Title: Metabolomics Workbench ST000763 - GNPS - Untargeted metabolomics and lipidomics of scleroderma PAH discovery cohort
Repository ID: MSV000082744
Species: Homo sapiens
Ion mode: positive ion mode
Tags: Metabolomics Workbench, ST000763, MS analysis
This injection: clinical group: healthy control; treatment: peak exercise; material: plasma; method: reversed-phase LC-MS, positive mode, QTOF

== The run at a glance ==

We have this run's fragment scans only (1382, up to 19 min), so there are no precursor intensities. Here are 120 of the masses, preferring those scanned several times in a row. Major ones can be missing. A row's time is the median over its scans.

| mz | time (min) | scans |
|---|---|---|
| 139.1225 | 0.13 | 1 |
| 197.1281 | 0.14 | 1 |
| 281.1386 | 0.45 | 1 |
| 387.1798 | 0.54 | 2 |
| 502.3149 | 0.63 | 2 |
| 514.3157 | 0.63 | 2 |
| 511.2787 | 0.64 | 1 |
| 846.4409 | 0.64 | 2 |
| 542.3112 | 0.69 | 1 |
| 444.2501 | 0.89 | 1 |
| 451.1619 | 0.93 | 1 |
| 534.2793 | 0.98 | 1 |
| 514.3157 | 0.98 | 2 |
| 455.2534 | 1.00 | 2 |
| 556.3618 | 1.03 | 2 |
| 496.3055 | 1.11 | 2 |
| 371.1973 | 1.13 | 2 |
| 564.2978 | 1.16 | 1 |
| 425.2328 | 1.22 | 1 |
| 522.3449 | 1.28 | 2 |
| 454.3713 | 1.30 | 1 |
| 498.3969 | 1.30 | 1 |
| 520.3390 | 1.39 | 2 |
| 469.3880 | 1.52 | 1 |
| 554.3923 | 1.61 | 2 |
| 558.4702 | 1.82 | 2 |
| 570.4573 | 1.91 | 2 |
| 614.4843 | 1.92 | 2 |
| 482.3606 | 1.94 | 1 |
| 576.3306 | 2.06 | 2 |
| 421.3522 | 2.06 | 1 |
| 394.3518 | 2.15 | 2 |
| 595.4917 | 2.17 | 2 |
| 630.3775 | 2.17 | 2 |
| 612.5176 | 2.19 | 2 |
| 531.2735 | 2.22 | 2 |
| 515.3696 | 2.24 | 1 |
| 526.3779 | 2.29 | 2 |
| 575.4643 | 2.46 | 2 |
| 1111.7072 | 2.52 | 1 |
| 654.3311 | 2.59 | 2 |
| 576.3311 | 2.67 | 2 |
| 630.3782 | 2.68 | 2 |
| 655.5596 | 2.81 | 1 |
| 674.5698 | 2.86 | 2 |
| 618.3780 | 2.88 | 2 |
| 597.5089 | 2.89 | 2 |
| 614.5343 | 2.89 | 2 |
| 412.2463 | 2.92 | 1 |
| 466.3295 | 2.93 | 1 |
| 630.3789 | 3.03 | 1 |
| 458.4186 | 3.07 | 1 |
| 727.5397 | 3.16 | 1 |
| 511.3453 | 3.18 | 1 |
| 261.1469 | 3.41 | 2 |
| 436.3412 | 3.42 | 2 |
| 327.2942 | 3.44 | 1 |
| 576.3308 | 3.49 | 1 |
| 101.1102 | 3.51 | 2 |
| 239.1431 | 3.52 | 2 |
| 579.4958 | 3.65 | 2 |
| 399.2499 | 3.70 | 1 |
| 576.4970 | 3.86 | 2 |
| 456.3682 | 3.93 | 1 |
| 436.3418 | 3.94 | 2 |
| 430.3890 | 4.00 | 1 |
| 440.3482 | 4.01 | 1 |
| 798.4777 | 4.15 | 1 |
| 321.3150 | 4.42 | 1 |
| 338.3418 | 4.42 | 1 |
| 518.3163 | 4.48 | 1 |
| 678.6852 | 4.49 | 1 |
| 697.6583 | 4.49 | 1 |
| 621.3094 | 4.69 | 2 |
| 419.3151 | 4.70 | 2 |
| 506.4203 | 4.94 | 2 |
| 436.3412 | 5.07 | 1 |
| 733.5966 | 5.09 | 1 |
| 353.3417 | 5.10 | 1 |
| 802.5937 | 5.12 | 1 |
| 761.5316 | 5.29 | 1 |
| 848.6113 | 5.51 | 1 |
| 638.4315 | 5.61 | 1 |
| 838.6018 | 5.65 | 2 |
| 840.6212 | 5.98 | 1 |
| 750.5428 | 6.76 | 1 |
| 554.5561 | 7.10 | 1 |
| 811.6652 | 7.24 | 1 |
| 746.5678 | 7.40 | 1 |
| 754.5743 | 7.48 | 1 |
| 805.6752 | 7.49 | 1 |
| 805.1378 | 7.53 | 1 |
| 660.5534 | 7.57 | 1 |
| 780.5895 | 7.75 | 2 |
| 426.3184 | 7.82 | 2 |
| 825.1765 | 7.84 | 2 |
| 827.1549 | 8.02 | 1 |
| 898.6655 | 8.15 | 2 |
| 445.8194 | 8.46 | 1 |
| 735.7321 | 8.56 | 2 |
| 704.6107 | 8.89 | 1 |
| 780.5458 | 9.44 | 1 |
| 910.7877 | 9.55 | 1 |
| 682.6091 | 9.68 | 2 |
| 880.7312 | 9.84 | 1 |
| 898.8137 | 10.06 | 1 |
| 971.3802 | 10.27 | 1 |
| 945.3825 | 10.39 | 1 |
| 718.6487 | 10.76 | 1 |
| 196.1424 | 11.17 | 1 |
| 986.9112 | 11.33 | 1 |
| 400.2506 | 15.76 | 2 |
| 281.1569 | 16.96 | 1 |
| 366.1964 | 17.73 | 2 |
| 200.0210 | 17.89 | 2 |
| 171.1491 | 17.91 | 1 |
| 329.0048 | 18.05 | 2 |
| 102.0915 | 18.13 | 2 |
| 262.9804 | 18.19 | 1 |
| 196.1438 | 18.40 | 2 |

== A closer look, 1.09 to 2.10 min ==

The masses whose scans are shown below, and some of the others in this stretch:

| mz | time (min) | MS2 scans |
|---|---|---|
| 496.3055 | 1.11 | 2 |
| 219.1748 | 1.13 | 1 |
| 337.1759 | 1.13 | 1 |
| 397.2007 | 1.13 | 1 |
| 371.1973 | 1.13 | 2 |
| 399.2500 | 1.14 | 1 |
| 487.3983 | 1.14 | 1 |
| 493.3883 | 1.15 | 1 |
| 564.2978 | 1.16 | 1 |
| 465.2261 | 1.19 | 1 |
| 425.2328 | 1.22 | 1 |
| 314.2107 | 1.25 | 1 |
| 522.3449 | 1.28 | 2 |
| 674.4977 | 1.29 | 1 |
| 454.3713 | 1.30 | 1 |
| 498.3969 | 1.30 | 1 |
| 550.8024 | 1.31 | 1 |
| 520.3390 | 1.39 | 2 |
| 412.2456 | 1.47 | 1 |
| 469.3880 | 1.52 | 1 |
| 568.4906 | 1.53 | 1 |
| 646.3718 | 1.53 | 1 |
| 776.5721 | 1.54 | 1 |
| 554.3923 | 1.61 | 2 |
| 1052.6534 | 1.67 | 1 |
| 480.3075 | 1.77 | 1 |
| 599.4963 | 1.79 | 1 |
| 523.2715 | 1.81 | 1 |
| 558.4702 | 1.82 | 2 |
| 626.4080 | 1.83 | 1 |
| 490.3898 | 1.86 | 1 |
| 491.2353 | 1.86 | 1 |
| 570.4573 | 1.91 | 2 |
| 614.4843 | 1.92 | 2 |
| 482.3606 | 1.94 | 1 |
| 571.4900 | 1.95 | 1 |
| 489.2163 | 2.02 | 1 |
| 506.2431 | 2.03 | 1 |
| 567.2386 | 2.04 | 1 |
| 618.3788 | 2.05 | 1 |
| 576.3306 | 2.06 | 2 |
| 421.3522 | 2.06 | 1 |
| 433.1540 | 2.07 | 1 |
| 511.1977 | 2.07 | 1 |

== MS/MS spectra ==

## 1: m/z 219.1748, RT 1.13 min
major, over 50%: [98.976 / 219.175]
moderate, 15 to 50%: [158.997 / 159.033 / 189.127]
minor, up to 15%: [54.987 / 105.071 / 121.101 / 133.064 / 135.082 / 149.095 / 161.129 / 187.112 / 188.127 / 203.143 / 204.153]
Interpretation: Composition C15H23O+; not identified further. Possibly formed in the source.

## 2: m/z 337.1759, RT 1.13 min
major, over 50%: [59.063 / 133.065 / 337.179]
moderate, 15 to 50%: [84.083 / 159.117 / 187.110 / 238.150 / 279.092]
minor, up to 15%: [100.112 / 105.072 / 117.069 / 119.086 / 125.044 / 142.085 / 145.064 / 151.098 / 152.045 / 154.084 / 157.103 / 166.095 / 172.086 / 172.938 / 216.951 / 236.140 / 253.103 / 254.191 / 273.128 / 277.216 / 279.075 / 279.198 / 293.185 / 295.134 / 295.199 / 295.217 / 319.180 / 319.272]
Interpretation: By mass alone: 159.117 C12H15+, 119.086 C9H11+, 100.112 C6H14N+.

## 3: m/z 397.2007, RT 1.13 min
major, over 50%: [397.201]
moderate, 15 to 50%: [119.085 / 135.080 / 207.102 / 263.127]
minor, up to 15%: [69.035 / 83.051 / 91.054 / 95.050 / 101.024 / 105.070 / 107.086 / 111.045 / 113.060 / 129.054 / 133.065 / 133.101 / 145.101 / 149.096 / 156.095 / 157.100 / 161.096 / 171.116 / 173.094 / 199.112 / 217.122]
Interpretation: Best ion formula, uncertain: C24H29O5+.
Assigned peaks: 91.054 C7H7+; 101.024 C4H5O3+; 105.070 C8H9+; 107.086 C8H11+; 111.045 C6H7O2+; 119.085 C9H11+; 129.054 C6H9O3+; 133.065 C9H9O+; 133.101 C10H13+; 135.080 C9H11O+; 145.101 C11H13+; 149.096 C10H13O+; 157.100 C12H13+; 161.096 C11H13O+; 171.116 C13H15+; 199.112 C14H15O+ (C10H14O4 lost); 207.102 C12H15O3+ (C12H14O2 lost); 217.122 C14H17O2+ (C10H12O3 lost); 263.127 C15H19O4+ (C9H10O lost); 397.201 precursor
Structure candidates for C24H30O6 [M+H-H2O]+, most likely first: Dimethyldibenzylidene sorbitol, Cc1ccc(C2OC3COC(c4ccc(C)c(C)c4)OC3C(C(O)CO)O2)cc1C: 0.10; Cc1cc(C)cc(C2OC3COC(c4cc(C)cc(C)c4)OC3C(C(O)CO)O2)c1: 0.03; not listed: 0.87

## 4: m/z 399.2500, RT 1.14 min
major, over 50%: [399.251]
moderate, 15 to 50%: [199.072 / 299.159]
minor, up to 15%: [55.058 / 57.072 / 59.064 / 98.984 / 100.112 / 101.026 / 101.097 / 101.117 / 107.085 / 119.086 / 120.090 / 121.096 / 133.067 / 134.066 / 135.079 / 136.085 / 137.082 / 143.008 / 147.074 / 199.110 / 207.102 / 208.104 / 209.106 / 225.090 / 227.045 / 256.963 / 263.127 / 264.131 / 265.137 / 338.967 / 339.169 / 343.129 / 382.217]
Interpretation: Best ion formula, uncertain: C18H40O7P+.

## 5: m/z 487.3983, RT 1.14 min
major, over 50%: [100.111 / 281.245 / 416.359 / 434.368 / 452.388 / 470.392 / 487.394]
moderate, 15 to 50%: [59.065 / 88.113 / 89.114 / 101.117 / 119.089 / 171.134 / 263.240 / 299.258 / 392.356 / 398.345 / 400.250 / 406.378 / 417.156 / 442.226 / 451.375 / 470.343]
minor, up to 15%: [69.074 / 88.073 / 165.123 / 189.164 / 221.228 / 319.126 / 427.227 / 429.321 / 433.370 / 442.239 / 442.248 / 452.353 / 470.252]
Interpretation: Neutral losses: 2 H2O to 451.375. By mass alone: 165.123 C6H17N2O3+, 100.111 C6H14N+.

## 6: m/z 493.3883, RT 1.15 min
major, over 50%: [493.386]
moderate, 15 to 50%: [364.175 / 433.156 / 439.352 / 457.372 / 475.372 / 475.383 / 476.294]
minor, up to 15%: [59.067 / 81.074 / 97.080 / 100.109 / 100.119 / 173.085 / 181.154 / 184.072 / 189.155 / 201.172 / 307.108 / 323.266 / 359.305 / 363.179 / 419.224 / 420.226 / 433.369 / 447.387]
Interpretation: Best ion formula, uncertain: C30H53O5+. A better scan would help confirm this.

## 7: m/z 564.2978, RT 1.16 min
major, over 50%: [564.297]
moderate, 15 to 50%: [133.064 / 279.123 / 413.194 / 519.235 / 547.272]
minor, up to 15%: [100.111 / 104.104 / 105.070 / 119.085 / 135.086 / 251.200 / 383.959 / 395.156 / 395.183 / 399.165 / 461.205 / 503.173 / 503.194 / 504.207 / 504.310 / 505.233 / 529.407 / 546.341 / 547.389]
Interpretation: Best ion formula, uncertain: C33H42NO7+. A better scan would help confirm this.
Assigned peaks: 105.070 C8H9+; 119.085 C9H11+; 133.064 C9H9O+; 251.200 C16H27O2+; 279.123 C15H19O5+; 395.183 C24H27O5+ (C9H15NO2 lost); 413.194 C24H29O6+ (C9H13NO lost); 519.235 C31H35O7+ (C2H7N lost); 564.297 precursor

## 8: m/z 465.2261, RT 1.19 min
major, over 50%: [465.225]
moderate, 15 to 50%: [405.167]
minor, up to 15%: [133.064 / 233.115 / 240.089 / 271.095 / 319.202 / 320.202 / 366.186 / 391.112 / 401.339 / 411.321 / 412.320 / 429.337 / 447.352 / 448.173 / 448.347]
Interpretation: Best ion formula, uncertain: C26H34NaO6+. A better scan would help confirm this.
Assigned peaks: 133.064 C9H9O+; 233.115 C12H18NaO3+; 405.167 C23H26NaO5+ (C3H8O lost); 465.225 precursor

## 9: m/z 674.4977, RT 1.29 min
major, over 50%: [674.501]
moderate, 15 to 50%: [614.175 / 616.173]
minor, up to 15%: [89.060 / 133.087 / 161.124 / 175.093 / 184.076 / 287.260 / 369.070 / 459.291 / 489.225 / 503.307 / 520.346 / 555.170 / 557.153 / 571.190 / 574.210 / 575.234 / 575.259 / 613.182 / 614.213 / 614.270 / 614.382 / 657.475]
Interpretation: By mass alone: 133.087 C6H13O3+, 89.060 C4H9O2+.

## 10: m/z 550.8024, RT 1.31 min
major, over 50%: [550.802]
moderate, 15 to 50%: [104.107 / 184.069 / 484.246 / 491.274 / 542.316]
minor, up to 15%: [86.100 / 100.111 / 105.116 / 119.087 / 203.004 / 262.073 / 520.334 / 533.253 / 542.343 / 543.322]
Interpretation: By mass alone: 104.107 C5H14NO+, 100.111 C6H14N+.

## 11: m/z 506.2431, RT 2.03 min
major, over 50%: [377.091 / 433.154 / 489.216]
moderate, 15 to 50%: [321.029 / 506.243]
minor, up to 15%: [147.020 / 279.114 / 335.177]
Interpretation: Likely formula C23H38O7P2 ([M+NH4]+, ion C23H42NO7P2+).
Assigned peaks: 147.020 C5H8O3P+; 321.029 C11H15O7P2+ (C12H27N lost); 335.177 C19H28O3P+; 377.091 C15H23O7P2+ (C8H19N lost); 433.154 C19H31O7P2+ (C4H11N lost); 489.216 C23H39O7P2+ (NH3 lost); 506.243 precursor
Structure candidates for C23H38O7P2 [M+NH4]+, most likely first: CC(C)(C)c1cc(C(C)(C)C)c(OP2OCC3(CO2)COP(=O)(O)OC3)c(C(C)(C)C)c1 (in silico): 0.18; not listed: 0.82

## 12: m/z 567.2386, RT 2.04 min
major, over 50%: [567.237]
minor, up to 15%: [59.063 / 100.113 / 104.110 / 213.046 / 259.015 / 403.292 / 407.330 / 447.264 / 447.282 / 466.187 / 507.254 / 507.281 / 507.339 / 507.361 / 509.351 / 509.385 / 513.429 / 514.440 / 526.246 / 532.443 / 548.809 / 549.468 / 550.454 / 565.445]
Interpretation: Best ion formula, uncertain: C26H40NaO12+. A better scan would help confirm this.

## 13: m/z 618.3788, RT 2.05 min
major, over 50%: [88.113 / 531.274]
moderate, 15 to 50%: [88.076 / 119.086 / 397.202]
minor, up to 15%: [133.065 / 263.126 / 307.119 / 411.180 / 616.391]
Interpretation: By mass alone: 119.086 C9H11+, 88.076 C4H10NO+.

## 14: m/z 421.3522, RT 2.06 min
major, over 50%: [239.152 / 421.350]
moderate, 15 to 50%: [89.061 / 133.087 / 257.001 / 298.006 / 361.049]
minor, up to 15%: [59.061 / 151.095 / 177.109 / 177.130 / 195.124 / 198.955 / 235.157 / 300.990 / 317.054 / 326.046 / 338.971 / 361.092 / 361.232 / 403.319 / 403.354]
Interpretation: Best ion formula, uncertain: C23H49O6+. A better scan would help confirm this.

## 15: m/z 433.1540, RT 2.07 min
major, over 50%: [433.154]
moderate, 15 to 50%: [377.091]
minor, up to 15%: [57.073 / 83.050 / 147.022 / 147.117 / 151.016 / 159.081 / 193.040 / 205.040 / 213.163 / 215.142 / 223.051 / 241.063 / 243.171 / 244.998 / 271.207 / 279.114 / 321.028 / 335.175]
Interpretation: Likely formula C24H27O4P ([M+Na]+, ion C24H27NaO4P+). Another ion of the same compound would help confirm this.
Assigned peaks: 147.117 C11H15+; 215.142 C15H19O+; 321.028 C16H11NaO4P+ (C8H16 lost); 377.091 C20H19NaO4P+ (C4H8 lost); 433.154 precursor

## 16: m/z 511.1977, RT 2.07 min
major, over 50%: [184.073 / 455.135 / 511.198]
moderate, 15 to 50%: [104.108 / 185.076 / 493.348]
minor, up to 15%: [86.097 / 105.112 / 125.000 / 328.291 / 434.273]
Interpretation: Appears at about the same time as scan 11, and together they fit one molecule, C23H38O7P2, as [M+NH4]+ there and [M+Na]+ here. Without that clue: Neutral losses: C4H8 to 455.135. By mass alone: 104.108 C5H14NO+.

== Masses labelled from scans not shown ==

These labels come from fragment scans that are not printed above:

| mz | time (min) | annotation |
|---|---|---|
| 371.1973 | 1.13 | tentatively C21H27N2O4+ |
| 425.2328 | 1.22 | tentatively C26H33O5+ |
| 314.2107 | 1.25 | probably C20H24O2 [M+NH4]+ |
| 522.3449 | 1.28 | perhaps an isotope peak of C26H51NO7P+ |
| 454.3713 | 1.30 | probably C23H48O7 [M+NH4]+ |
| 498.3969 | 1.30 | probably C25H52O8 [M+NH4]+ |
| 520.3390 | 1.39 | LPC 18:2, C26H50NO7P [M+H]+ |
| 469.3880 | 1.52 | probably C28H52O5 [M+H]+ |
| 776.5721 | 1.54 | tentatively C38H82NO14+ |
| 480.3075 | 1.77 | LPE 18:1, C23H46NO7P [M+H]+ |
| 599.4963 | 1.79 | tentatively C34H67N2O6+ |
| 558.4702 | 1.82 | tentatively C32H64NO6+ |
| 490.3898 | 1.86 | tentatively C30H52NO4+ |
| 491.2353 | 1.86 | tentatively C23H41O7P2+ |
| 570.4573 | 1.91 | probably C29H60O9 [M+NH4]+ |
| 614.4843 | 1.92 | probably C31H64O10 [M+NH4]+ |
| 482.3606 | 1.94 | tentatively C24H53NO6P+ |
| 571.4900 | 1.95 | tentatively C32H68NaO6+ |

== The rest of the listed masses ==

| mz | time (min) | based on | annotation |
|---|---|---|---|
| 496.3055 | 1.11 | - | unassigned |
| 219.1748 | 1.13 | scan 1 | probably C15H23O+ |
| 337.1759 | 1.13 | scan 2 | unassigned |
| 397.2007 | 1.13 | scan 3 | tentatively C24H29O5+ |
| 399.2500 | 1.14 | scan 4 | tentatively C18H40O7P+ |
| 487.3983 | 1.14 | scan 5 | unassigned |
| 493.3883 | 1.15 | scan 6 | tentatively C30H53O5+ |
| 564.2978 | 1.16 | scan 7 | tentatively C33H42NO7+ |
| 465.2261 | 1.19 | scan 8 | tentatively C26H34NaO6+ |
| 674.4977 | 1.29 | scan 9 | unassigned |
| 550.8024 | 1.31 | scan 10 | unassigned |
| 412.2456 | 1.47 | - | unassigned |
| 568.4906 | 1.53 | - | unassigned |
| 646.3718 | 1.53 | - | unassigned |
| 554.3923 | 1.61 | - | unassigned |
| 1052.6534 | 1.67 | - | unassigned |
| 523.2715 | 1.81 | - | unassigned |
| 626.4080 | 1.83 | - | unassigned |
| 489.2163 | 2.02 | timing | probably [M+H]+ of the molecule that gives 506.2431 (C23H38O7P2) |
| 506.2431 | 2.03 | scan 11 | probably C23H38O7P2 [M+NH4]+ |
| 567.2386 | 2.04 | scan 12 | tentatively C26H40NaO12+ |
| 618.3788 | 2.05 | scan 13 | unassigned |
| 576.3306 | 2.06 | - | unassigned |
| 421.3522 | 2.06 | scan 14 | tentatively C23H49O6+ |
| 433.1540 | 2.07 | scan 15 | probably C24H27O4P [M+Na]+ |
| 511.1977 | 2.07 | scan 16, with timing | probably [M+Na]+ of the molecule that gives 506.2431 (C23H38O7P2) |

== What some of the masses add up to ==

- At 2.03 min, 3 masses probably come from one molecule, C23H38O7P2: 506.2431 [M+NH4]+, 489.2163 [M+H]+ and 511.1977 [M+Na]+.